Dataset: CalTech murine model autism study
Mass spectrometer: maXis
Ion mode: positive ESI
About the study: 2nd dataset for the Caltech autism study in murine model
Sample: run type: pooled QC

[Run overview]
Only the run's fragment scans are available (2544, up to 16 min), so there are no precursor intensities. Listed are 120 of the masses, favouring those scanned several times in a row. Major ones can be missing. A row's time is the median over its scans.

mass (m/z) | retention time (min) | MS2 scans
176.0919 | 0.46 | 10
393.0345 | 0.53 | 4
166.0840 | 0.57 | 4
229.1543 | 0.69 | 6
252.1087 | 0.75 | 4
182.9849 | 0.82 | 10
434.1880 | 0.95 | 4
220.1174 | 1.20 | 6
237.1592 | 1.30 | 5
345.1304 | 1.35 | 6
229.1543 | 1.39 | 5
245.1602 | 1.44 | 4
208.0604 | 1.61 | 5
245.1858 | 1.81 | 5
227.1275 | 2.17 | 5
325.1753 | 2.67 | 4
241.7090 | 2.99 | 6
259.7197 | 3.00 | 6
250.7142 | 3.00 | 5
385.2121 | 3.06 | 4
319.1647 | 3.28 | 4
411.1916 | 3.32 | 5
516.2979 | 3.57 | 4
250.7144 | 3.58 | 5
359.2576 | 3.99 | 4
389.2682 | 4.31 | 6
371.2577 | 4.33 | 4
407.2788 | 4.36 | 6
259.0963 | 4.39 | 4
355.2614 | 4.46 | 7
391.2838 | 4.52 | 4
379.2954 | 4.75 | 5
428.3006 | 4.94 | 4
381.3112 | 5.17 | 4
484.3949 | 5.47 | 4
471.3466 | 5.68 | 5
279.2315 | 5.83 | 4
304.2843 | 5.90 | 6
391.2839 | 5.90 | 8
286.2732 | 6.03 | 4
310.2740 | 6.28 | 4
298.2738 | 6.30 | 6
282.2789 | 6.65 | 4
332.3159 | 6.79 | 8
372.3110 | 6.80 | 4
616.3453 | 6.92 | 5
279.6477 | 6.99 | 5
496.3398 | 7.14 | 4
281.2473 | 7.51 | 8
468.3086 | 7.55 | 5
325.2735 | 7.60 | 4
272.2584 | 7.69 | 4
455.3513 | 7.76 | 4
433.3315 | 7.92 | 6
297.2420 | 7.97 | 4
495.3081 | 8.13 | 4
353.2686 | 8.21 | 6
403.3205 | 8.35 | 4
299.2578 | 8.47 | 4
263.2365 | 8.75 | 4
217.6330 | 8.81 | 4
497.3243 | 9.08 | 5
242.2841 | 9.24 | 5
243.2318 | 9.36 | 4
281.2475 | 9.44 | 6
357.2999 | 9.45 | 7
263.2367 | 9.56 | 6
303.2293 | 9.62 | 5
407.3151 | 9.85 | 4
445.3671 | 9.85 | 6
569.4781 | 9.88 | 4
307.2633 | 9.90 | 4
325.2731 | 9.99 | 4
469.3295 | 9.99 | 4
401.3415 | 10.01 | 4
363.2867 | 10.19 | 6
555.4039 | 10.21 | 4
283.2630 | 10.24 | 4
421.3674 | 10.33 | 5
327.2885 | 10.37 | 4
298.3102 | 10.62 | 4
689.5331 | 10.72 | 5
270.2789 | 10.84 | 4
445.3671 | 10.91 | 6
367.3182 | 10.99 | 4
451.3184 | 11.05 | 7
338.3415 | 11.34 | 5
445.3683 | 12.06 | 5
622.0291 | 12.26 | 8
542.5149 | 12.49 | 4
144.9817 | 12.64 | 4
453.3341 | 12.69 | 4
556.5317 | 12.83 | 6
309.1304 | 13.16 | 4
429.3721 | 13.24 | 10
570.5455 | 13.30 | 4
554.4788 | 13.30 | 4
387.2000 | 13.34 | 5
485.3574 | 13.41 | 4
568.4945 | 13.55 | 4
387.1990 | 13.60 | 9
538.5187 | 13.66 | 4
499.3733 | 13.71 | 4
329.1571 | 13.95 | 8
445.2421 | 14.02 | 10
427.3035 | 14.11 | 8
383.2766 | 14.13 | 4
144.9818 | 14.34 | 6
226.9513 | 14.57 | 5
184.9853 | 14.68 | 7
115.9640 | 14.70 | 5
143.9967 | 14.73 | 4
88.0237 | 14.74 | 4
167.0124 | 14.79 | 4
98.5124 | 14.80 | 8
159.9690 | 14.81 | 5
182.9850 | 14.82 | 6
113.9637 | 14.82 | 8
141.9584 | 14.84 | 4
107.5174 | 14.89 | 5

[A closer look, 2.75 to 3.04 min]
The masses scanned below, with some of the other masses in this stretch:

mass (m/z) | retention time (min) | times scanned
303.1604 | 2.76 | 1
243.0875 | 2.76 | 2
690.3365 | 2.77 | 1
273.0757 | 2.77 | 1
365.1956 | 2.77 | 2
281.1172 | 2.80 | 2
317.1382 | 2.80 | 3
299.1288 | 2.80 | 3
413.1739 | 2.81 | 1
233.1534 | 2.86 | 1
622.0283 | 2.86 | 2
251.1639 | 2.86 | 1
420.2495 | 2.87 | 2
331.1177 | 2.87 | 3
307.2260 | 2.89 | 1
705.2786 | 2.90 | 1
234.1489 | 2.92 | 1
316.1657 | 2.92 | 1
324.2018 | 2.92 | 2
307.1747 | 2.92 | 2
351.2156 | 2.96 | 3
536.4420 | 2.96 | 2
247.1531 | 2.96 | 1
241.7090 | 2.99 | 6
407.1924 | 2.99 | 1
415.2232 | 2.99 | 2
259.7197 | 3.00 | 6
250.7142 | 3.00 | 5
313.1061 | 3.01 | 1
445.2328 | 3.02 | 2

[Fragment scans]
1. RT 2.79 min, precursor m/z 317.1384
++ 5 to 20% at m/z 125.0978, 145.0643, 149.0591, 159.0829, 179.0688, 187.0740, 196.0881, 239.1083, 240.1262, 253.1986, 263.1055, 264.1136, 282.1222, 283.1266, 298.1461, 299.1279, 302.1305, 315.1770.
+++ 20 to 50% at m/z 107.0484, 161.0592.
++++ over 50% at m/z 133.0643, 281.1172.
Likely formula C18H20O5 ([M+H]+, ion C18H21O5+). Confidence 0.94.
Assigned peaks:
- m/z 299.1279 C18H19O4+ (loss of H2O)
- m/z 281.1172 C18H17O3+ (loss of 2 H2O)
- m/z 263.1055 C18H15O2+ (loss of 3 H2O)
- m/z 161.0592 C10H9O2+
- m/z 149.0591 C9H9O2+
- m/z 145.0643 C10H9O+
- m/z 133.0643 C9H9O+
- m/z 107.0484 C7H7O+

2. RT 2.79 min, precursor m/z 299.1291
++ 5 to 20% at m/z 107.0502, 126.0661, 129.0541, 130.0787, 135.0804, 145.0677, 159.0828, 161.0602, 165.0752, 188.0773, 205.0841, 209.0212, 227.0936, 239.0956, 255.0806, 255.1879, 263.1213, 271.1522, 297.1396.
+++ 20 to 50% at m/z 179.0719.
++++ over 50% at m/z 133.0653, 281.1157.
Ion formula probably C18H19O4+. Another ion of the same compound would help confirm this.

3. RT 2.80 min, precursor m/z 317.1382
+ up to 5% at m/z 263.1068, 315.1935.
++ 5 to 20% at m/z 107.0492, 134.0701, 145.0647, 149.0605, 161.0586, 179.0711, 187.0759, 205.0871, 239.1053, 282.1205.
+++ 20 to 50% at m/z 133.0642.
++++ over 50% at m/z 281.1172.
Likely formula C18H20O5 ([M+H]+, ion C18H21O5+). Confidence 0.97.
Assigned peaks:
- m/z 281.1172 C18H17O3+ (loss of 2 H2O)
- m/z 263.1068 C18H15O2+ (loss of 3 H2O)
- m/z 239.1053 C16H15O2+ (loss of C2H6O3)
- m/z 187.0759 C12H11O2+
- m/z 161.0586 C10H9O2+
- m/z 145.0647 C10H9O+
- m/z 133.0642 C9H9O+
- m/z 107.0492 C7H7O+

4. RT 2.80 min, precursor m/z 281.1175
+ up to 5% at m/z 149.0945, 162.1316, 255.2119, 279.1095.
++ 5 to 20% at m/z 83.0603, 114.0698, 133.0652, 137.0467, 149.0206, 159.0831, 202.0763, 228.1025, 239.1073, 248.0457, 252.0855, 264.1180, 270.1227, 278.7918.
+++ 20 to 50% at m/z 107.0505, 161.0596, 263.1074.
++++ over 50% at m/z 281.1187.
Losses from the precursor: H2O to 263.1074, C2H2O to 239.1073. Small ions: 83.0603 C4H7N2+. Candidate ion formulas, none certain: C11H17N6OS+, score 0.09. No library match.

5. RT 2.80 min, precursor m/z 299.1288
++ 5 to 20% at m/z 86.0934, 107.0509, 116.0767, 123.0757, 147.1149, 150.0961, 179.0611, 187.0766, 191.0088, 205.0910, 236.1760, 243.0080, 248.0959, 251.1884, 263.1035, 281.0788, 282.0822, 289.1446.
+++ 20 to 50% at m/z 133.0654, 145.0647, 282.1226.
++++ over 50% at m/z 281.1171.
Ion formula probably C18H19O4+. Confidence 0.89.
Assigned peaks:
- m/z 281.1171 C18H17O3+ (loss of H2O)
- m/z 145.0647 C10H9O+
- m/z 133.0654 C9H9O+

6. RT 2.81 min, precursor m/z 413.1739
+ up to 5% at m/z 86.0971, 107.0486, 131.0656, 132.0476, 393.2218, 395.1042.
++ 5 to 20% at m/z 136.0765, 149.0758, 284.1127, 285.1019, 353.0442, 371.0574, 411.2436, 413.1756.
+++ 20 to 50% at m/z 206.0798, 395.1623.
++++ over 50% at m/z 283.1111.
Likely formula C19H28N2O6S ([M+H]+, ion C19H29N2O6S+). Confidence 0.93.
Assigned peaks:
- m/z 413.1756 precursor
- m/z 395.1623 C19H27N2O5S+ (loss of H2O)
- m/z 283.1111 C13H19N2O3S+
- m/z 206.0798 C11H12NO3+
- m/z 132.0476 C5H10NOS+
- m/z 107.0486 C7H7O+
- m/z 86.0971 C5H12N+
Structure candidates for C19H28N2O6S [M+H]+, most likely first:
- CC(C)(CO)C(O)C(=O)NCCC(=O)NCCSC(=O)Cc1ccc(O)cc1 (in silico) (0.19)
- something else (0.81)

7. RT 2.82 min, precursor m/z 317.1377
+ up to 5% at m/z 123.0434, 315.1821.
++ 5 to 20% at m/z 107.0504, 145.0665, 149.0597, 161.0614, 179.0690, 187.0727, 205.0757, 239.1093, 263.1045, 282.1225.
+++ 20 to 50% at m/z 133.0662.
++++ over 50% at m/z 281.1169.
Likely formula C18H20O5 ([M+H]+, ion C18H21O5+). This scan alone may not settle the call. Confidence 0.73.
Assigned peaks:
- m/z 281.1169 C18H17O3+ (loss of 2 H2O)
- m/z 149.0597 C9H9O2+
- m/z 123.0434 C7H7O2+

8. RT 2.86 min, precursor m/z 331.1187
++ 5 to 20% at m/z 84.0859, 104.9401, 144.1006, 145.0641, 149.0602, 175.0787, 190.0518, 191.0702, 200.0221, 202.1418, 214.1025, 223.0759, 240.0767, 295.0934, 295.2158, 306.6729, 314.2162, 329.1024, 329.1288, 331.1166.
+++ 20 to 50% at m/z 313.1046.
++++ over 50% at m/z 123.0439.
Likely formula C18H18O6 ([M+H]+, ion C18H19O6+). This scan alone may not settle the call. Confidence 0.72.
Assigned peaks:
- m/z 331.1166 precursor
- m/z 223.0759 C15H11O2+
- m/z 191.0702 C11H11O3+
- m/z 149.0602 C9H9O2+
- m/z 145.0641 C10H9O+
- m/z 123.0439 C7H7O2+
Structure candidates for C18H18O6 [M+H]+, most likely first:
- 3,4-bis[(3,4-dihydroxyphenyl)methyl]oxolan-2-one, O=C1OCC(Cc2ccc(O)c(O)c2)C1Cc1ccc(O)c(O)c1 (0.08)
- COc1cc(O)c2c(c1C)OCC(Cc1ccc(O)c(O)c1)C2=O (0.07)
- something else (0.85)

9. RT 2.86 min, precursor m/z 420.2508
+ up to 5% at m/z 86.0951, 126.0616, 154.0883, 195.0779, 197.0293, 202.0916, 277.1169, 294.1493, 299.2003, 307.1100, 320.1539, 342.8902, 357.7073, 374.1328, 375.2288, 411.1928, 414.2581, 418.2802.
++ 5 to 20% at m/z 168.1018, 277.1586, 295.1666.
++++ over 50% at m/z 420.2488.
Ion formula probably C25H35NNaO3+.

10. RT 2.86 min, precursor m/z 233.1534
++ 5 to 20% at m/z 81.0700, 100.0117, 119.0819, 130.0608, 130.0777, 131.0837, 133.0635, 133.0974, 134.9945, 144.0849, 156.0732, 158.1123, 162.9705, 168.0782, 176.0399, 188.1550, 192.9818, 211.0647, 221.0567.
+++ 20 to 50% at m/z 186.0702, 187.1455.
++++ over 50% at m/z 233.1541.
Ion formula probably C15H21O2+.

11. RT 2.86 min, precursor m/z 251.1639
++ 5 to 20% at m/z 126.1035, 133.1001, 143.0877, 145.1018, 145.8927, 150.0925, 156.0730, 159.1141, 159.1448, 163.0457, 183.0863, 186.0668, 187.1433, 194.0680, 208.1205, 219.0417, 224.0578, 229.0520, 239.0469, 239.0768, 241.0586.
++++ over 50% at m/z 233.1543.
Ion formula C15H23O3+; adduct and structure open. Confidence 0.99.
Assigned peaks:
- m/z 233.1543 C15H21O2+ (loss of H2O)
- m/z 145.1018 C11H13+
- m/z 133.1001 C10H13+
Structure candidates for C15H22O3 [M+H]+, most likely first:
- CC1C(=O)OC2C1CCC1(C)CCC(=O)C(C)C21 (0.20)
- Pentalenic acid, CC1CCC2C(C(=O)O)=CC3C(O)C(C)(C)CC123 (0.17)
- 1-deoxy-11beta-hydroxypentalenic acid, CC1C(O)CC2C(C(=O)O)=CC3CC(C)(C)CC321 (0.04)
- something else (0.59)

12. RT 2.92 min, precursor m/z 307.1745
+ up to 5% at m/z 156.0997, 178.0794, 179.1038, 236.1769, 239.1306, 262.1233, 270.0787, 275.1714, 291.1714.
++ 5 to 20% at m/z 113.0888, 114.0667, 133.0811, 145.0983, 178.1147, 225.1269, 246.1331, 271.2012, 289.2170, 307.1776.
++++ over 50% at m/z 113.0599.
Ion formula probably C14H27O7+. Confidence 0.57.
Assigned peaks:
- m/z 307.1776 precursor
- m/z 113.0599 C6H9O2+

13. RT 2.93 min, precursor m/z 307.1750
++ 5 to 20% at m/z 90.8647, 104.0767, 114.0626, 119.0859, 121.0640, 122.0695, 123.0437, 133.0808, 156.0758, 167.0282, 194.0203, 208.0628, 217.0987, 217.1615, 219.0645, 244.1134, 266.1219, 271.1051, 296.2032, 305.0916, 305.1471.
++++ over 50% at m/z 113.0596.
Small ions: 156.0758 C6H10N3O2+, 113.0596 C6H9O2+. Candidate ion formulas, none certain: C14H27O7+, score 0.11. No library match.

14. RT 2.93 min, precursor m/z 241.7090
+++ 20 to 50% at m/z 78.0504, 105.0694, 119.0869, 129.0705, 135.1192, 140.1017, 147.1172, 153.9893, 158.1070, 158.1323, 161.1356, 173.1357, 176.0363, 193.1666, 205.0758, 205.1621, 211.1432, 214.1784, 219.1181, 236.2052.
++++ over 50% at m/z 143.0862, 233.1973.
No confident formula. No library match.

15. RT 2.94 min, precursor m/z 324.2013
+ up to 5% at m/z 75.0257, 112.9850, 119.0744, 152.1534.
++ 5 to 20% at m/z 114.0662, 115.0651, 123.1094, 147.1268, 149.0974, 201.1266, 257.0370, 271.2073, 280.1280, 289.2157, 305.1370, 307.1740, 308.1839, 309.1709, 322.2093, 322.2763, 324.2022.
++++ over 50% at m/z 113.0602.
Losses from the precursor: NH3 to 307.1740. Small ions: 113.0602 C6H9O2+. Candidate ion formulas, none certain: C14H30NO7+, score 0.33. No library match.

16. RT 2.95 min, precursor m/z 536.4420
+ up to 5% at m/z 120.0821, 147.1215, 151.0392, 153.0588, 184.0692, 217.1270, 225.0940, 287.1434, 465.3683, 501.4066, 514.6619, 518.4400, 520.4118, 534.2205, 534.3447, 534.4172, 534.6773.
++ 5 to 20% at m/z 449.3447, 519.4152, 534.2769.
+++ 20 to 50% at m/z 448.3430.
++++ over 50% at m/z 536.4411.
Likely formula C31H57N3O4 ([M+H]+, ion C31H58N3O4+). Confidence 0.77.
Assigned peaks:
- m/z 536.4411 precursor
- m/z 520.4118 C30H54N3O4+ (loss of CH4)
- m/z 519.4152 C31H55N2O4+ (loss of NH3)
- m/z 501.4066 C31H53N2O3+ (loss of H2O + NH3)
- m/z 465.3683 C27H49N2O4+ (loss of C4H9N)
- m/z 448.3430 C27H46NO4+ (loss of C4H12N2)
- m/z 151.0392 C8H7O3+

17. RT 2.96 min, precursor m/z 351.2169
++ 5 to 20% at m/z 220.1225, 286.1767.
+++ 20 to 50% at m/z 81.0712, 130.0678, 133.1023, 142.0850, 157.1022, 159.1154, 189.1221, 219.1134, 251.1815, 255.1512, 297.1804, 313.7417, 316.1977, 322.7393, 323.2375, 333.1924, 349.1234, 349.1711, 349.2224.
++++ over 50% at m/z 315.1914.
Ion formula probably C20H31O5+. Much of the strong signal is not assigned to this ion.

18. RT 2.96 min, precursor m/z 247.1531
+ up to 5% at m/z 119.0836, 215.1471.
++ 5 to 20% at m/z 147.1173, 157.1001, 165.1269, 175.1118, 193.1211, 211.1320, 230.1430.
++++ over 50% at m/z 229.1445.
Ion formula probably C12H23O5+. Another ion of the same compound would help confirm this.

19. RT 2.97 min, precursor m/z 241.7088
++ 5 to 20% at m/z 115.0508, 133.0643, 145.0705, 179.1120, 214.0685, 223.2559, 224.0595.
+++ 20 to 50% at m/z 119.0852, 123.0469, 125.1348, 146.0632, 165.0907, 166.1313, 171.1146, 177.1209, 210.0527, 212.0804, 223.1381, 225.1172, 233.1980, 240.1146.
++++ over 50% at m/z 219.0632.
No confident formula. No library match.

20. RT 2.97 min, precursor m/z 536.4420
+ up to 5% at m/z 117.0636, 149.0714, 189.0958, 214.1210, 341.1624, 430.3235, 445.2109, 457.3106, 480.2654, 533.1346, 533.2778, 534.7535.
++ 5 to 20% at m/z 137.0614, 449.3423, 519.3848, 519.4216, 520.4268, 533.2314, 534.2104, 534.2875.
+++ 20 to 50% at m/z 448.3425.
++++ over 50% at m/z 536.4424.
Ion formula probably C31H58N3O4+.

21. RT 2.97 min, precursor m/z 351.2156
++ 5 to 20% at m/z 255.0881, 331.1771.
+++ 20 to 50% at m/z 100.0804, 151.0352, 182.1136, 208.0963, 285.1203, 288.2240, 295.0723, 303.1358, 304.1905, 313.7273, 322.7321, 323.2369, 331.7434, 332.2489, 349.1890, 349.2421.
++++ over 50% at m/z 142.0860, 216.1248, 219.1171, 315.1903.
Ion formula probably C20H31O5+. Much of the strong signal is not assigned to this ion.

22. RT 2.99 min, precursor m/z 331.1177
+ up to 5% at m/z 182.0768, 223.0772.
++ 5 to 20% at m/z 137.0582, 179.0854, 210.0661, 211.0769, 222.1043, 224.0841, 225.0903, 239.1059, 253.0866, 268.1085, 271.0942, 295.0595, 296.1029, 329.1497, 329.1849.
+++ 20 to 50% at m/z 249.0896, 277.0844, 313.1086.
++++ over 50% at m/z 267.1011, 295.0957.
Likely formula C18H18O6 ([M+H]+, ion C18H19O6+). Confidence 0.86.
Assigned peaks:
- m/z 296.1029 C18H16O4+•
- m/z 295.0957 C18H15O4+ (loss of 2 H2O)
- m/z 277.0844 C18H13O3+ (loss of 3 H2O)
- m/z 268.1085 C17H16O3+•
- m/z 267.1011 C17H15O3+ (loss of CH2O2 + H2O)
- m/z 253.0866 C16H13O3+ (loss of C2H6O3)
- m/z 249.0896 C17H13O2+
- m/z 239.1059 C16H15O2+ (loss of C2H4O4)
- m/z 225.0903 C15H13O2+
- m/z 179.0854 C14H11+
Structure candidates for C18H18O6 [M+H]+, most likely first:
- O=C(O)CCc1ccc(O)c(-c2cc(CCC(=O)O)ccc2O)c1 (0.25)
- O=C(O)CCc1ccc(Oc2cc(CCC(=O)O)ccc2O)cc1 (0.08)
- something else (0.67)

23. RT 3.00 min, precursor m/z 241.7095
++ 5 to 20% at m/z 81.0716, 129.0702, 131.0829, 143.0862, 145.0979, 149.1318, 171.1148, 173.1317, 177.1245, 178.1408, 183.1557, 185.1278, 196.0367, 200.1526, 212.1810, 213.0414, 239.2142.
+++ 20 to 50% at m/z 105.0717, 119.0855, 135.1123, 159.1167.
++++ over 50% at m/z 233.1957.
No confident formula. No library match.

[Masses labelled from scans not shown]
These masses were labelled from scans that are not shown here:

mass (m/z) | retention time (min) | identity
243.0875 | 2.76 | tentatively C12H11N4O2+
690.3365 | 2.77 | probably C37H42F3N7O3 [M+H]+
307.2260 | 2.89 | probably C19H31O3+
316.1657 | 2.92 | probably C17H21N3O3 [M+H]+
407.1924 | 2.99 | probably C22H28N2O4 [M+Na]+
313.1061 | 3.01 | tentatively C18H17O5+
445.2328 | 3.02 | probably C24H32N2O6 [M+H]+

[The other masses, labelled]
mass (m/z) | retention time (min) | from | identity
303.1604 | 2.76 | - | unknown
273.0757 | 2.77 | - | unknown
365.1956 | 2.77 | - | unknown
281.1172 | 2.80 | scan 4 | unknown
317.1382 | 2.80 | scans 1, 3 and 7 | probably C18H20O5 [M+H]+
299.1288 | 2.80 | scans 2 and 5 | tentatively C18H19O4+
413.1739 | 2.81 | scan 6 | probably C19H28N2O6S [M+H]+
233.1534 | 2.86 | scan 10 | tentatively C15H21O2+
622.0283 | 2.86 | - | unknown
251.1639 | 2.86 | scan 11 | C15H23O3+
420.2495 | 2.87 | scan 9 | tentatively C25H35NNaO3+
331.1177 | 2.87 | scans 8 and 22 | probably C18H18O6 [M+H]+
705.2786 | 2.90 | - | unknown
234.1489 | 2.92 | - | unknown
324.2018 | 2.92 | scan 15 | unknown
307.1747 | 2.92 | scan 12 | tentatively C14H27O7+
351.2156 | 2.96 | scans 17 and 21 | tentatively C20H31O5+ (the spectrum may be mixed)
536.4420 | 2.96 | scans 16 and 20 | probably C31H57N3O4 [M+H]+
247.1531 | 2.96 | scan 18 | tentatively C12H23O5+
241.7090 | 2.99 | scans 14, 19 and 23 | unknown
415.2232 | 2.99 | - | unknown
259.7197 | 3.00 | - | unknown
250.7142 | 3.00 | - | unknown